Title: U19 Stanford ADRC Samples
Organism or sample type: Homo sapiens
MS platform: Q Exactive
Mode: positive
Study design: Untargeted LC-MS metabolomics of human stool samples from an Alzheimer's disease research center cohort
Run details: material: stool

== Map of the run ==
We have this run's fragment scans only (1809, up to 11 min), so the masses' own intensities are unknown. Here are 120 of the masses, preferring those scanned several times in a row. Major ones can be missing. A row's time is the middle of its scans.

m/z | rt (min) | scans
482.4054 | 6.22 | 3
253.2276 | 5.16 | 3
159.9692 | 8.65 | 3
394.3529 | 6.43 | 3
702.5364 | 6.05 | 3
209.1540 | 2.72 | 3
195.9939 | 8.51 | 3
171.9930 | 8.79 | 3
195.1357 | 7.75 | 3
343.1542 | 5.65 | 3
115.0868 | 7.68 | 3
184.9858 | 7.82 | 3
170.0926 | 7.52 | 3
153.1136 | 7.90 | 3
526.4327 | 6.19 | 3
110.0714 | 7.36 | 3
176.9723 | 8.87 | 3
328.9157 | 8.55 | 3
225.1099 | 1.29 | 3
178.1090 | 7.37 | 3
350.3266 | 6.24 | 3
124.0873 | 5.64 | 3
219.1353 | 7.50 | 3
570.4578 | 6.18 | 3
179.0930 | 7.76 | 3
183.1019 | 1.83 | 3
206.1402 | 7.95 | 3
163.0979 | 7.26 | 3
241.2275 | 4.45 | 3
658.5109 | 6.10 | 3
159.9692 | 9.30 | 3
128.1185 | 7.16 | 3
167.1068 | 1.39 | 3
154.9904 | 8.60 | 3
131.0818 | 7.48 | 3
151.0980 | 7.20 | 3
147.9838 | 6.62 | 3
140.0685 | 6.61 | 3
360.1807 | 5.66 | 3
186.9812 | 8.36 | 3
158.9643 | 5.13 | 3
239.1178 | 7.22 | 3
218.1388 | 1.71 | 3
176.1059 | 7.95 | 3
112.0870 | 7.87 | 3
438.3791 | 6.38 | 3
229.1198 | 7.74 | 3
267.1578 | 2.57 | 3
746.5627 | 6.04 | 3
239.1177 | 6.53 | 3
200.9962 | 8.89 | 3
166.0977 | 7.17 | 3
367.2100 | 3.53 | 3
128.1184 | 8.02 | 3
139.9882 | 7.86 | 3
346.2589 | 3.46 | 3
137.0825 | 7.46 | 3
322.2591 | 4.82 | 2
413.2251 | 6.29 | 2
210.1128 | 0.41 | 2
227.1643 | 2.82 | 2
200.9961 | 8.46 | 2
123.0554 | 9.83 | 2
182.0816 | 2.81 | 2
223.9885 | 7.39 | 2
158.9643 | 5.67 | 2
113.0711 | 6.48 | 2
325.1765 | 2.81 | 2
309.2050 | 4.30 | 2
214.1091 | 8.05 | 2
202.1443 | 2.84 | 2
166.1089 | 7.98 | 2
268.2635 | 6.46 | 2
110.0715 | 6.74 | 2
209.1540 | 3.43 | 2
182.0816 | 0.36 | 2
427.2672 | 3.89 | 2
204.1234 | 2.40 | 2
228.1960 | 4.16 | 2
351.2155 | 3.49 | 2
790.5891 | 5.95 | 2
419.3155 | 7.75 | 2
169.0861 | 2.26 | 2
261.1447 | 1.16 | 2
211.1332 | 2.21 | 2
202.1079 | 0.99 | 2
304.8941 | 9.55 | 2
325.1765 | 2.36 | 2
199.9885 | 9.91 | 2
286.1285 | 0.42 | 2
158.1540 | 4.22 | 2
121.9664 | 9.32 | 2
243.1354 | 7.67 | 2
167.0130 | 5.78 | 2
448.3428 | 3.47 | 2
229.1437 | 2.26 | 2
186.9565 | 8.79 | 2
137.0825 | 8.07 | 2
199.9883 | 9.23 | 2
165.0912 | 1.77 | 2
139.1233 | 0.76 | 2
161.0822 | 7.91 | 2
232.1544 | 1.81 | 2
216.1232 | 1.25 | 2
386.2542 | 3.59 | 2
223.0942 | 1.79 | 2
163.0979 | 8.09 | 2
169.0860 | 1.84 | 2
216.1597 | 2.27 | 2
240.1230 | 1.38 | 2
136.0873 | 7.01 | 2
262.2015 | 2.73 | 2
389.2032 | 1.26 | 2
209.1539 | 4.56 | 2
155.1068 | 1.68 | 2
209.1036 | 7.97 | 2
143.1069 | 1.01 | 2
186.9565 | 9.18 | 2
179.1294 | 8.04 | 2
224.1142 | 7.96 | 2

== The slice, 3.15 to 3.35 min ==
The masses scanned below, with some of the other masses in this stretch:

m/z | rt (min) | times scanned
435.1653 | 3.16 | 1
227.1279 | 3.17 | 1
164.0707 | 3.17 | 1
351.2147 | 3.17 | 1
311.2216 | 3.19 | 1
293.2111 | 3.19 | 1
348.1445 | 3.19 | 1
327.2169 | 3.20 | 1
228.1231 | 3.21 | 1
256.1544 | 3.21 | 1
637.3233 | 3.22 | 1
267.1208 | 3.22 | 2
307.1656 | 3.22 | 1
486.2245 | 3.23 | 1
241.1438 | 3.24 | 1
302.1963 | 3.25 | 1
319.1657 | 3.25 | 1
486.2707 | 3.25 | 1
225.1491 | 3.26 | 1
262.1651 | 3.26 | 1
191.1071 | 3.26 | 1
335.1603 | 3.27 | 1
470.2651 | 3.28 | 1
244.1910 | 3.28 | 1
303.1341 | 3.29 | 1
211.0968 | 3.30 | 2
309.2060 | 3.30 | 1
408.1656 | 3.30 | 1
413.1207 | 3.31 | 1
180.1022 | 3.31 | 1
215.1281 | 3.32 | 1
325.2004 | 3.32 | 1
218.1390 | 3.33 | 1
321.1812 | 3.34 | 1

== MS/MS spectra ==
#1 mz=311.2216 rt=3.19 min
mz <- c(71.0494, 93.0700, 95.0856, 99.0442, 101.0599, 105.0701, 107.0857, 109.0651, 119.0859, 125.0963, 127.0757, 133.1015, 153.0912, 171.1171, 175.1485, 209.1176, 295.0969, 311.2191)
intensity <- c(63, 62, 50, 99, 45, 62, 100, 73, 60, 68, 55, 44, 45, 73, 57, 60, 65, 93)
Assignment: The ion is C18H31O4+. Confidence 0.96.
Fragment ions: 71.0494: C4H7O+; 93.0700: C7H9+; 95.0856: C7H11+; 99.0442: C5H7O2+; 101.0599: C5H9O2+; 105.0701: C8H9+; 107.0857: C8H11+; 109.0651: C7H9O+; 119.0859: C9H11+; 125.0963: C8H13O+; 127.0757: C7H11O2+; 133.1015: C10H13+; 153.0912: C9H13O2+; 171.1171: C13H15+; 175.1485: C13H19+; 209.1176: C12H17O3+; 311.2191: C18H31O4+ (precursor)

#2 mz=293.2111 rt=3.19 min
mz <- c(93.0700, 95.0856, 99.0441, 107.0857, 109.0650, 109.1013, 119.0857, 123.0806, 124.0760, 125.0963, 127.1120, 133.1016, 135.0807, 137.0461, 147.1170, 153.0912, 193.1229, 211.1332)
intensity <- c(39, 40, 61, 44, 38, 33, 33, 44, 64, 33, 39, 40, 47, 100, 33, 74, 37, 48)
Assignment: Ion C18H29O3+, likely [M+H]+ of C18H28O3; structure open. Confidence 0.87.
Fragment ions: 93.0700: C7H9+; 95.0856: C7H11+; 99.0441: C5H7O2+; 107.0857: C8H11+; 109.0650: C7H9O+; 109.1013: C8H13+; 119.0857: C9H11+; 123.0806: C8H11O+; 125.0963: C8H13O+; 127.1120: C8H15O+; 133.1016: C10H13+; 135.0807: C9H11O+; 147.1170: C11H15+; 153.0912: C9H13O2+; 193.1229: C12H17O2+; 211.1332: C12H19O3+ (C6H10 lost)

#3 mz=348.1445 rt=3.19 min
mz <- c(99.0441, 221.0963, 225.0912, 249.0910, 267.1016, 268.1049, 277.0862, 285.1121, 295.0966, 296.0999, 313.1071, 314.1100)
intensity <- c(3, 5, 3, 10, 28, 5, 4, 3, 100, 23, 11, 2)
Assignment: Ion C18H22NO6+, likely [M+NH4]+ of C18H18O6; structure open. Confidence 0.98.
Ranked candidates for C18H18O6 [M+NH4]+: O=C(O)CCc1ccc(O)c(-c2cc(CCC(=O)O)ccc2O)c1 (21%); 2,2-bis(3-hydroxyphenyl)hexanedioic acid, O=C(O)CCCC(C(=O)O)(c1cccc(O)c1)c1cccc(O)c1 (5%); not listed (74%)
Fragment ions: 221.0963: C16H13O+; 249.0910: C17H13O2+; 267.1016: C17H15O3+; 295.0966: C18H15O4+ (2 H2O + NH3 lost); 313.1071: C18H17O5+ (H2O + NH3 lost)

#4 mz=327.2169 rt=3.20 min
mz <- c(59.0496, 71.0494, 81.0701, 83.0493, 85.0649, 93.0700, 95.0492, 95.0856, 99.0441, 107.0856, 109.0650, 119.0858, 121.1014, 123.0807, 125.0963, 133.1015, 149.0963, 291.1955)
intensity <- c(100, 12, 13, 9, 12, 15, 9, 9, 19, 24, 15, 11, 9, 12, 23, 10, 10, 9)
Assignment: The ion is C18H31O5+. Confidence 0.96.
Fragment ions: 59.0496: C3H7O+; 71.0494: C4H7O+; 81.0701: C6H9+; 83.0493: C5H7O+; 85.0649: C5H9O+; 93.0700: C7H9+; 95.0492: C6H7O+; 95.0856: C7H11+; 99.0441: C5H7O2+; 107.0856: C8H11+; 109.0650: C7H9O+; 119.0858: C9H11+; 121.1014: C9H13+; 123.0807: C8H11O+; 125.0963: C8H13O+; 133.1015: C10H13+; 149.0963: C10H13O+; 291.1955: C18H27O3+ (2 H2O lost)

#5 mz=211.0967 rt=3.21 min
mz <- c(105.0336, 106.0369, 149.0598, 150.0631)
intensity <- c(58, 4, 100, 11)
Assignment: [M+H]+ of C11H14O4; a weak lead is 2-(2-Hydroxyethoxy)ethyl benzoate, O=C(OCCOCCO)c1ccccc1 or something close to it. Confidence 0.52. Class: Benzene and substituted derivatives.
Ranked candidates for C11H14O4 [M+H]+: 2-(2-Hydroxyethoxy)ethyl benzoate, O=C(OCCOCCO)c1ccccc1 (44%); not listed (56%)
Fragment ions: 105.0336: C7H5O+; 149.0598: C9H9O2+ (C2H6O2 lost)

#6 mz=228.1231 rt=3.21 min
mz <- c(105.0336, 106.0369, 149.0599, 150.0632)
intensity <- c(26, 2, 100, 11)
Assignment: Likely 2-(2-Hydroxyethoxy)ethyl benzoate, O=C(OCCOCCO)c1ccccc1 (C11H14O4, [M+NH4]+). Confidence 0.82. Class: Benzene and substituted derivatives.
Ranked candidates for C11H14O4 [M+NH4]+: 2-(2-Hydroxyethoxy)ethyl benzoate, O=C(OCCOCCO)c1ccccc1 (82%); not listed (18%)
Fragment ions: 105.0336: C7H5O+ benzoyl; 149.0599: C9H9O2+

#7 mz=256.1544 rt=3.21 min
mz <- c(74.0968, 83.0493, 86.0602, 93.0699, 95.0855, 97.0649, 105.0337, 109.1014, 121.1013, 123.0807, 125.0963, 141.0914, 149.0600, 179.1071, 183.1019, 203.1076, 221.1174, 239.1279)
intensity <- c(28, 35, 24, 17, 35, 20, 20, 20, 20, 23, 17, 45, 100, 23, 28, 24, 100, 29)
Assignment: The ion is C13H22NO4+. Confidence 0.91.
Fragment ions: 83.0493: C5H7O+; 93.0699: C7H9+; 95.0855: C7H11+; 97.0649: C6H9O+; 105.0337: C7H5O+; 109.1014: C8H13+; 121.1013: C9H13+; 123.0807: C8H11O+; 125.0963: C8H13O+; 141.0914: C8H13O2+; 179.1071: C11H15O2+ (C2H7NO2 lost); 183.1019: C10H15O3+ (C3H7NO lost); 203.1076: C13H15O2+ (2 H2O + NH3 lost); 221.1174: C13H17O3+ (H2O + NH3 lost); 239.1279: C13H19O4+ (NH3 lost)

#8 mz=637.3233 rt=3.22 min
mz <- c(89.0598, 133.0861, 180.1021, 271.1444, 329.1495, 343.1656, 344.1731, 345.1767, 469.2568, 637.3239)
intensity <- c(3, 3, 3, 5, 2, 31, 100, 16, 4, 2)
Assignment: Tentative composition C34H45N4O8+. Another ion of the same compound would help confirm this. Confidence 0.63.
Fragment ions: 271.1444: C16H19N2O2+; 343.1656: C19H23N2O4+; 344.1731: C19H24N2O4+•; 637.3239: C34H45N4O8+ (precursor)

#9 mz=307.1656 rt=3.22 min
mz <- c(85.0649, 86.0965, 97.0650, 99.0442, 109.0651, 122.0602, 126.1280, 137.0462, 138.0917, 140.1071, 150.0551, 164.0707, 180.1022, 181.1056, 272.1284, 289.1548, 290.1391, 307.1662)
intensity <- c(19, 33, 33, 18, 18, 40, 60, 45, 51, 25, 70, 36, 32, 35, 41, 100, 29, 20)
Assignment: Ion C16H23N2O4+, likely [M+H]+ of C16H22N2O4; structure open. Confidence 0.72.
Fragment ions: 85.0649: C5H9O+; 86.0965: C5H12N+; 97.0650: C6H9O+; 99.0442: C5H7O2+; 109.0651: C7H9O+; 122.0602: C7H8NO+; 126.1280: C8H16N+; 138.0917: C8H12NO+; 140.1071: C8H14NO+; 150.0551: C8H8NO2+; 164.0707: C9H10NO2+; 180.1022: C10H14NO2+; 272.1284: C16H18NO3+ (H2O + NH3 lost); 289.1548: C16H21N2O3+ (H2O lost); 290.1391: C16H20NO4+ (NH3 lost); 307.1662: C16H23N2O4+ (precursor)

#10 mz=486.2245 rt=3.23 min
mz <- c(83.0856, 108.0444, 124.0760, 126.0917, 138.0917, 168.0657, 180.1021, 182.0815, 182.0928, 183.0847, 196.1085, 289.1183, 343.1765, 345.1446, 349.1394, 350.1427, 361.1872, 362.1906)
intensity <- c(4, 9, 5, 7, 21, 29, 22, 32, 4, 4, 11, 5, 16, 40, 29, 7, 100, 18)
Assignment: Small ions: 168.0657 C8H10NO3+, 138.0917 C8H12NO+, 126.0917 C7H12NO+, 108.0444 C6H6NO+. No confident formula. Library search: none.

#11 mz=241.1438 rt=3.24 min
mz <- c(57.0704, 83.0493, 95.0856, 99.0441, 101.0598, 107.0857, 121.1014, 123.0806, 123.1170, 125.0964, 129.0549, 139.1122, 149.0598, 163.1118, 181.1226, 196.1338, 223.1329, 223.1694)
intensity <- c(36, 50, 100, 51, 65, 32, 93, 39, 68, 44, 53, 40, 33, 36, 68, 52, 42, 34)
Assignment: The ion is C13H21O4+. Confidence 0.99.
Fragment ions: 57.0704: C4H9+; 83.0493: C5H7O+; 95.0856: C7H11+; 99.0441: C5H7O2+; 101.0598: C5H9O2+; 107.0857: C8H11+; 121.1014: C9H13+; 123.0806: C8H11O+; 123.1170: C9H15+; 125.0964: C8H13O+; 129.0549: C6H9O3+; 139.1122: C9H15O+; 163.1118: C11H15O+ (C2H6O3 lost); 181.1226: C11H17O2+ (C2H4O2 lost); 223.1329: C13H19O3+ (H2O lost)

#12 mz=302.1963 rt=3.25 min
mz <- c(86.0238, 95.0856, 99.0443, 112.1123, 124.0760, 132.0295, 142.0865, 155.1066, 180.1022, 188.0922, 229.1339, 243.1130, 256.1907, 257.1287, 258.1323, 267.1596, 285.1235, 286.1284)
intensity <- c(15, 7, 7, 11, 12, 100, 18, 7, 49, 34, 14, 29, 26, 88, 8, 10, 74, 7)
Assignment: Ion C15H28NO5+, likely [M+H]+ of C15H27NO5; structure open. Much of the strong signal is not assigned to this ion.

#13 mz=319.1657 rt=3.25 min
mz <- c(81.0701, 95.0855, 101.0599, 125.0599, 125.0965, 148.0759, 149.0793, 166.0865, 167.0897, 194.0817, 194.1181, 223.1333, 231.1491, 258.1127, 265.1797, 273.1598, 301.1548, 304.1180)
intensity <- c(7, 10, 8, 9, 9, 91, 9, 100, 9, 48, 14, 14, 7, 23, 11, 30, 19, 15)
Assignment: Ion C17H23N2O4+, likely [M+H]+ of C17H22N2O4; structure open. Confidence 0.85.
Fragment ions: 81.0701: C6H9+; 95.0855: C7H11+; 101.0599: C5H9O2+; 125.0599: C7H9O2+; 125.0965: C8H13O+; 148.0759: C9H10NO+; 166.0865: C9H12NO2+; 194.0817: C10H12NO3+; 194.1181: C11H16NO2+; 223.1333: C13H19O3+ (C4H4N2O lost); 231.1491: C14H19N2O+ (C3H4O3 lost); 258.1127: C15H16NO3+ (C2H7NO lost); 273.1598: C16H21N2O2+ (CH2O2 lost); 301.1548: C17H21N2O3+ (H2O lost)

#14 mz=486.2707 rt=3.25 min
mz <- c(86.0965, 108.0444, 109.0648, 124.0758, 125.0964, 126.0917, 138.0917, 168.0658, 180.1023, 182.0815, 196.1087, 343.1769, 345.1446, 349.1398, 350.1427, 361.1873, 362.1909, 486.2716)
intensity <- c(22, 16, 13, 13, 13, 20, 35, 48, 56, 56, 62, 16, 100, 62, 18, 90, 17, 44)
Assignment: Small ions: 168.0658 C8H10NO3+, 138.0917 C8H12NO+, 126.0917 C7H12NO+, 125.0964 C8H13O+, 124.0758 C7H10NO+, 109.0648 C7H9O+, 108.0444 C6H6NO+, 86.0965 C5H12N+. Commonly read as 86.0965 (leucine or isoleucine immonium), though other structures fit. No confident formula. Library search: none.

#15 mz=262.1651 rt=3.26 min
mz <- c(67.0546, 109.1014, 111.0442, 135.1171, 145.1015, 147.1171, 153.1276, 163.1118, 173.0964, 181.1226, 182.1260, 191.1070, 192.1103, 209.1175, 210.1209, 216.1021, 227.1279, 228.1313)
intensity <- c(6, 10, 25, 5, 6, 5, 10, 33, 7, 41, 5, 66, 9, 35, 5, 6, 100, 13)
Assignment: Ion C12H24NO5+, likely [M+NH4]+ of C12H20O5; structure open. Confidence 0.99.
Fragment ions: 67.0546: C5H7+; 109.1014: C8H13+; 111.0442: C6H7O2+; 135.1171: C10H15+; 145.1015: C11H13+; 147.1171: C11H15+; 153.1276: C10H17O+; 163.1118: C11H15O+; 173.0964: C12H13O+; 181.1226: C11H17O2+; 191.1070: C12H15O2+; 209.1175: C12H17O3+ (2 H2O + NH3 lost); 227.1279: C12H19O4+ (H2O + NH3 lost)

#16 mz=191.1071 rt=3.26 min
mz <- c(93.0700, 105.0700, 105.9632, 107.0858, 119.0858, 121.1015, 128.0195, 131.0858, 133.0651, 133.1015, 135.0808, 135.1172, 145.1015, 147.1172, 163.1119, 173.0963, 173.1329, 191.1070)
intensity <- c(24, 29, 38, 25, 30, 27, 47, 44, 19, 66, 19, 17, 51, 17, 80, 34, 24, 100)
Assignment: The ion is C12H15O2+. Confidence 1.00.
Fragment ions: 93.0700: C7H9+ (C5H6O2 lost); 105.0700: C8H9+ (C4H6O2 lost); 107.0858: C8H11+ (C4H4O2 lost); 119.0858: C9H11+ (C3H4O2 lost); 121.1015: C9H13+ (C3H2O2 lost); 131.0858: C10H11+ (C2H4O2 lost); 133.0651: C9H9O+ (C3H6O lost); 133.1015: C10H13+ (C2H2O2 lost); 135.0808: C9H11O+ (C3H4O lost); 135.1172: C10H15+ (C2O2 lost); 145.1015: C11H13+ (CH2O2 lost); 147.1172: C11H15+ (CO2 lost); 163.1119: C11H15O+ (CO lost); 173.0963: C12H13O+ (H2O lost); 191.1070: C12H15O2+ (precursor)

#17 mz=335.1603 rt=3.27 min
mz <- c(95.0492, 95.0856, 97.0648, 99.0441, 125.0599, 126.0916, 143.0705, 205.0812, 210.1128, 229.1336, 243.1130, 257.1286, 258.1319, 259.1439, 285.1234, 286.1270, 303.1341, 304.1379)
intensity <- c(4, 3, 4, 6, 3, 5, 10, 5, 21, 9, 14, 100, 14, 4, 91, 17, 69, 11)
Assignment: Ion C17H23N2O5+, likely [M+H]+ of C17H22N2O5; structure open. Confidence 0.97.
Fragment ions: 95.0492: C6H7O+; 99.0441: C5H7O2+; 126.0916: C7H12NO+; 143.0705: C7H11O3+; 210.1128: C11H16NO3+; 229.1336: C14H17N2O+; 243.1130: C14H15N2O2+ (C3H8O3 lost); 257.1286: C15H17N2O2+ (C2H6O3 lost); 259.1439: C15H19N2O2+ (C2H4O3 lost); 285.1234: C16H17N2O3+; 303.1341: C16H19N2O4+ (CH4O lost)

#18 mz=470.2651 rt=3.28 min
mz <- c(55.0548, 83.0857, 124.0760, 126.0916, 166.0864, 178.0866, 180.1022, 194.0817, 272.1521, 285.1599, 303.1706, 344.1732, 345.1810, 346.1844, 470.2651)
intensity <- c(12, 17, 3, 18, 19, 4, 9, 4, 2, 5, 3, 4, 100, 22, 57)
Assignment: Tentative composition C26H36N3O5+. Possibly formed in the source. Confidence 0.82.
Fragment ions: 55.0548: C4H7+; 83.0857: C6H11+; 126.0916: C7H12NO+; 166.0864: C9H12NO2+; 178.0866: C10H12NO2+; 180.1022: C10H14NO2+; 194.0817: C10H12NO3+; 285.1599: C17H21N2O2+; 345.1810: C19H25N2O4+; 470.2651: C26H36N3O5+ (precursor)

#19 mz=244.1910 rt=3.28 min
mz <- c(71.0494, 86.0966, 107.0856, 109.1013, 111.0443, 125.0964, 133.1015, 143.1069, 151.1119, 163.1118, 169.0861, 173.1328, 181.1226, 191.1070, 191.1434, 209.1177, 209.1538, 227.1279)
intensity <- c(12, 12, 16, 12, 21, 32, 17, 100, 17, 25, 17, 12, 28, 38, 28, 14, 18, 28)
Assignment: Ion C13H26NO3+, likely [M+NH4]+ of C13H22O3; structure open. Confidence 0.95.
Fragment ions: 71.0494: C4H7O+; 107.0856: C8H11+; 109.1013: C8H13+; 111.0443: C6H7O2+; 125.0964: C8H13O+; 133.1015: C10H13+; 143.1069: C8H15O2+; 151.1119: C10H15O+; 163.1118: C11H15O+; 173.1328: C13H17+; 181.1226: C11H17O2+; 191.1434: C13H19O+ (2 H2O + NH3 lost); 209.1538: C13H21O2+ (H2O + NH3 lost)

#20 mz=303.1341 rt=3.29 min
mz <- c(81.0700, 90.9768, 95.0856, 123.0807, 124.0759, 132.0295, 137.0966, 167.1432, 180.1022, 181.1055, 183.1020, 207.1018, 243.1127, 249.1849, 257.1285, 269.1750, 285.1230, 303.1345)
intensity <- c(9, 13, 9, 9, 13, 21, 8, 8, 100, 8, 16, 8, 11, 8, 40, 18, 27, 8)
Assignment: The ion is C16H19N2O4+. Confidence 1.00.
Fragment ions: 81.0700: C6H9+; 95.0856: C7H11+; 123.0807: C8H11O+; 124.0759: C7H10NO+; 132.0295: C4H6NO4+; 137.0966: C9H13O+; 180.1022: C10H14NO2+; 183.1020: C10H15O3+; 207.1018: C12H15O3+ (C4H4N2O lost); 243.1127: C14H15N2O2+ (C2H4O2 lost); 257.1285: C15H17N2O2+ (CH2O2 lost); 285.1230: C16H17N2O3+ (H2O lost); 303.1345: C16H19N2O4+ (precursor)

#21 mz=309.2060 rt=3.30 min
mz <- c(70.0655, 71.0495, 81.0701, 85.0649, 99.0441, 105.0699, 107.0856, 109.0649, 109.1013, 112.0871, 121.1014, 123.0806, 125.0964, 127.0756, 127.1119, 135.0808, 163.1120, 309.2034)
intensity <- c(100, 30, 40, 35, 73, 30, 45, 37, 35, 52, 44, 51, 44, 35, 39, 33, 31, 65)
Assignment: Small ions: 163.1120 C11H15O+, 135.0808 C9H11O+, 127.1119 C8H15O+, 127.0756 C7H11O2+, 125.0964 C8H13O+, 123.0806 C8H11O+, 121.1014 C9H13+, 112.0871 C5H10N3+, 109.1013 C8H13+, 109.0649 C7H9O+, 107.0856 C8H11+, 105.0699 C8H9+, 99.0441 C5H7O2+, 85.0649 C5H9O+, 81.0701 C6H9+, 71.0495 C4H7O+, 70.0655 C4H8N+. Commonly read as 70.0655 (proline immonium), though other structures fit. No confident formula. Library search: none.

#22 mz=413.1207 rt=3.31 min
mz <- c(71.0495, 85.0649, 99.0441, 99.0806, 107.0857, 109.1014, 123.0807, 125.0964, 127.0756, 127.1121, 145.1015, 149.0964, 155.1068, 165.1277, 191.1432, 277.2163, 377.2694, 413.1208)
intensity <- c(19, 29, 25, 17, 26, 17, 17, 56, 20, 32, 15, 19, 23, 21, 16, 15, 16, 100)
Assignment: Ion C20H22NaO8+, likely [M+Na]+ of C20H22O8; structure open. Confidence 0.72.
Ranked candidates for C20H22O8 [M+Na]+: Piceid, OCC1OC(Oc2cc(O)cc(C=Cc3ccc(O)cc3)c2)C(O)C(O)C1O (10%); CC(C)C12OC1C1OC13C1(OC1C(O)C1(O)C4=C(CCC13C)C(=O)OC4)C2=O (5%); not listed (85%)
Fragment ions: 71.0495: C4H7O+; 85.0649: C5H9O+; 99.0441: C5H7O2+; 99.0806: C6H11O+; 107.0857: C8H11+; 109.1014: C8H13+; 123.0807: C8H11O+; 125.0964: C8H13O+; 127.0756: C7H11O2+; 127.1121: C8H15O+; 145.1015: C11H13+; 149.0964: C10H13O+; 155.1068: C9H15O2+; 165.1277: C11H17O+; 191.1432: C13H19O+; 413.1208: C20H22NaO8+ (precursor)

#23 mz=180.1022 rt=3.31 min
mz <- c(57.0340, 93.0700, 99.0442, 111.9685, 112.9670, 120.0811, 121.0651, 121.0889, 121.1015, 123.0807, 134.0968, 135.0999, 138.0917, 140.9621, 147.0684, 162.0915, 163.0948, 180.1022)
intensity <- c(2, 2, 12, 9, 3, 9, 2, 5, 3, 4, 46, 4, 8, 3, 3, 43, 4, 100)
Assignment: The ion is C10H14NO2+. Confidence 1.00.
Fragment ions: 57.0340: C3H5O+; 93.0700: C7H9+ (C3H5NO2 lost); 99.0442: C5H7O2+ (C5H7N lost); 120.0811: C8H10N+ (C2H4O2 lost); 121.0651: C8H9O+ (C2H5NO lost); 121.0889: C8H11N+•; 121.1015: C9H13+ (CHNO2 lost); 123.0807: C8H11O+ (C2H3NO lost); 134.0968: C9H12N+ (CH2O2 lost); 138.0917: C8H12NO+ (C2H2O lost); 162.0915: C10H12NO+ (H2O lost); 180.1022: C10H14NO2+ (precursor)

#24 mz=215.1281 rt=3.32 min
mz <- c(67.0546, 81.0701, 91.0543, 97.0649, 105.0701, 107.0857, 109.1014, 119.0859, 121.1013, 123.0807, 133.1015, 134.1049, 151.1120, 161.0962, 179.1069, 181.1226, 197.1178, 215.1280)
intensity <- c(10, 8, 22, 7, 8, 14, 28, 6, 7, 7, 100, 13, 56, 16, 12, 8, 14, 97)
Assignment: Tentatively the lipid FA 11:2;O2 (C11H18O4, [M+H]+). Confidence 0.60.
Fragment ions: 67.0546: C5H7+; 81.0701: C6H9+; 91.0543: C7H7+; 97.0649: C6H9O+; 105.0701: C8H9+; 107.0857: C8H11+; 109.1014: C8H13+; 119.0859: C9H11+; 121.1013: C9H13+ (C2H6O4 lost); 123.0807: C8H11O+ (C3H8O3 lost); 133.1015: C10H13+; 151.1120: C10H15O+ (CH2O2 + H2O lost); 161.0962: C11H13O+ (3 H2O lost); 179.1069: C11H15O2+ (2 H2O lost); 197.1178: C11H17O3+ (H2O lost); 215.1280: C11H19O4+ (precursor)

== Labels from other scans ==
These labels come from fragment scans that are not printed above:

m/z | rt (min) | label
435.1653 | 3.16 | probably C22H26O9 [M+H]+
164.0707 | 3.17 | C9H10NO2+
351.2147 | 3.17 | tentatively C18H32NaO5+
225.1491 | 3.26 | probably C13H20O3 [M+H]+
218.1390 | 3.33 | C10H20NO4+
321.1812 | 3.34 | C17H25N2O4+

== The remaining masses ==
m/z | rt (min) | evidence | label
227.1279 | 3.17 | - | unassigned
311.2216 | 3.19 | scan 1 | C18H31O4+
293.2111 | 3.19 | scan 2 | probably C18H28O3 [M+H]+
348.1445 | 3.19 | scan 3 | probably C18H18O6 [M+NH4]+
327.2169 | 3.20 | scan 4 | C18H31O5+
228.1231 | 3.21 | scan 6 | likely 2-(2-Hydroxyethoxy)ethyl benzoate, C11H14O4 [M+NH4]+, usually a lab contaminant
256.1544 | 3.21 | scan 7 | C13H22NO4+
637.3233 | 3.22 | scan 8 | tentatively C34H45N4O8+
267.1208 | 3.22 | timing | probably [M+Na]+ of the molecule that gives 262.1651 (C12H20O5)
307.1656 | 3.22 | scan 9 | probably C16H22N2O4 [M+H]+
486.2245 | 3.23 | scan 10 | unassigned
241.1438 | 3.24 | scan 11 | C13H21O4+
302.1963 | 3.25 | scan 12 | probably C15H27NO5 [M+H]+ (the spectrum may be mixed)
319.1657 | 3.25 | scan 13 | probably C17H22N2O4 [M+H]+
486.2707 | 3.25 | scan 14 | unassigned
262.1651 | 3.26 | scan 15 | probably C12H20O5 [M+NH4]+
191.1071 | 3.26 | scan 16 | C12H15O2+
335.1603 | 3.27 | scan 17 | probably C17H22N2O5 [M+H]+
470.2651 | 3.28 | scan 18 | tentatively C26H36N3O5+
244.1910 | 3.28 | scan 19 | probably C13H22O3 [M+NH4]+
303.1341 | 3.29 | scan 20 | C16H19N2O4+
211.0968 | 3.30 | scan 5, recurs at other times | tentatively 2-(2-Hydroxyethoxy)ethyl benzoate or an isomer, C11H14O4 [M+H]+, usually a lab contaminant (perhaps background, or a peak's tail)
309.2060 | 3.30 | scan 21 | unassigned
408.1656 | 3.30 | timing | probably [M+NH4]+ of the molecule that gives 413.1207 (C20H22O8)
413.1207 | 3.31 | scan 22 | probably C20H22O8 [M+Na]+
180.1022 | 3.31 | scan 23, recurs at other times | C10H14NO2+ (perhaps background, or a peak's tail)
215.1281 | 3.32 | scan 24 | tentatively FA 11:2;O2, C11H18O4 [M+H]+
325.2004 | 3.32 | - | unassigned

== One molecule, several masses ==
- At 3.26 min, 2 masses probably come from one molecule, C12H20O5: 262.1651 [M+NH4]+ and 267.1208 [M+Na]+.
- At 3.31 min, 2 masses probably come from one molecule, C20H22O8: 413.1207 [M+Na]+ and 408.1656 [M+NH4]+.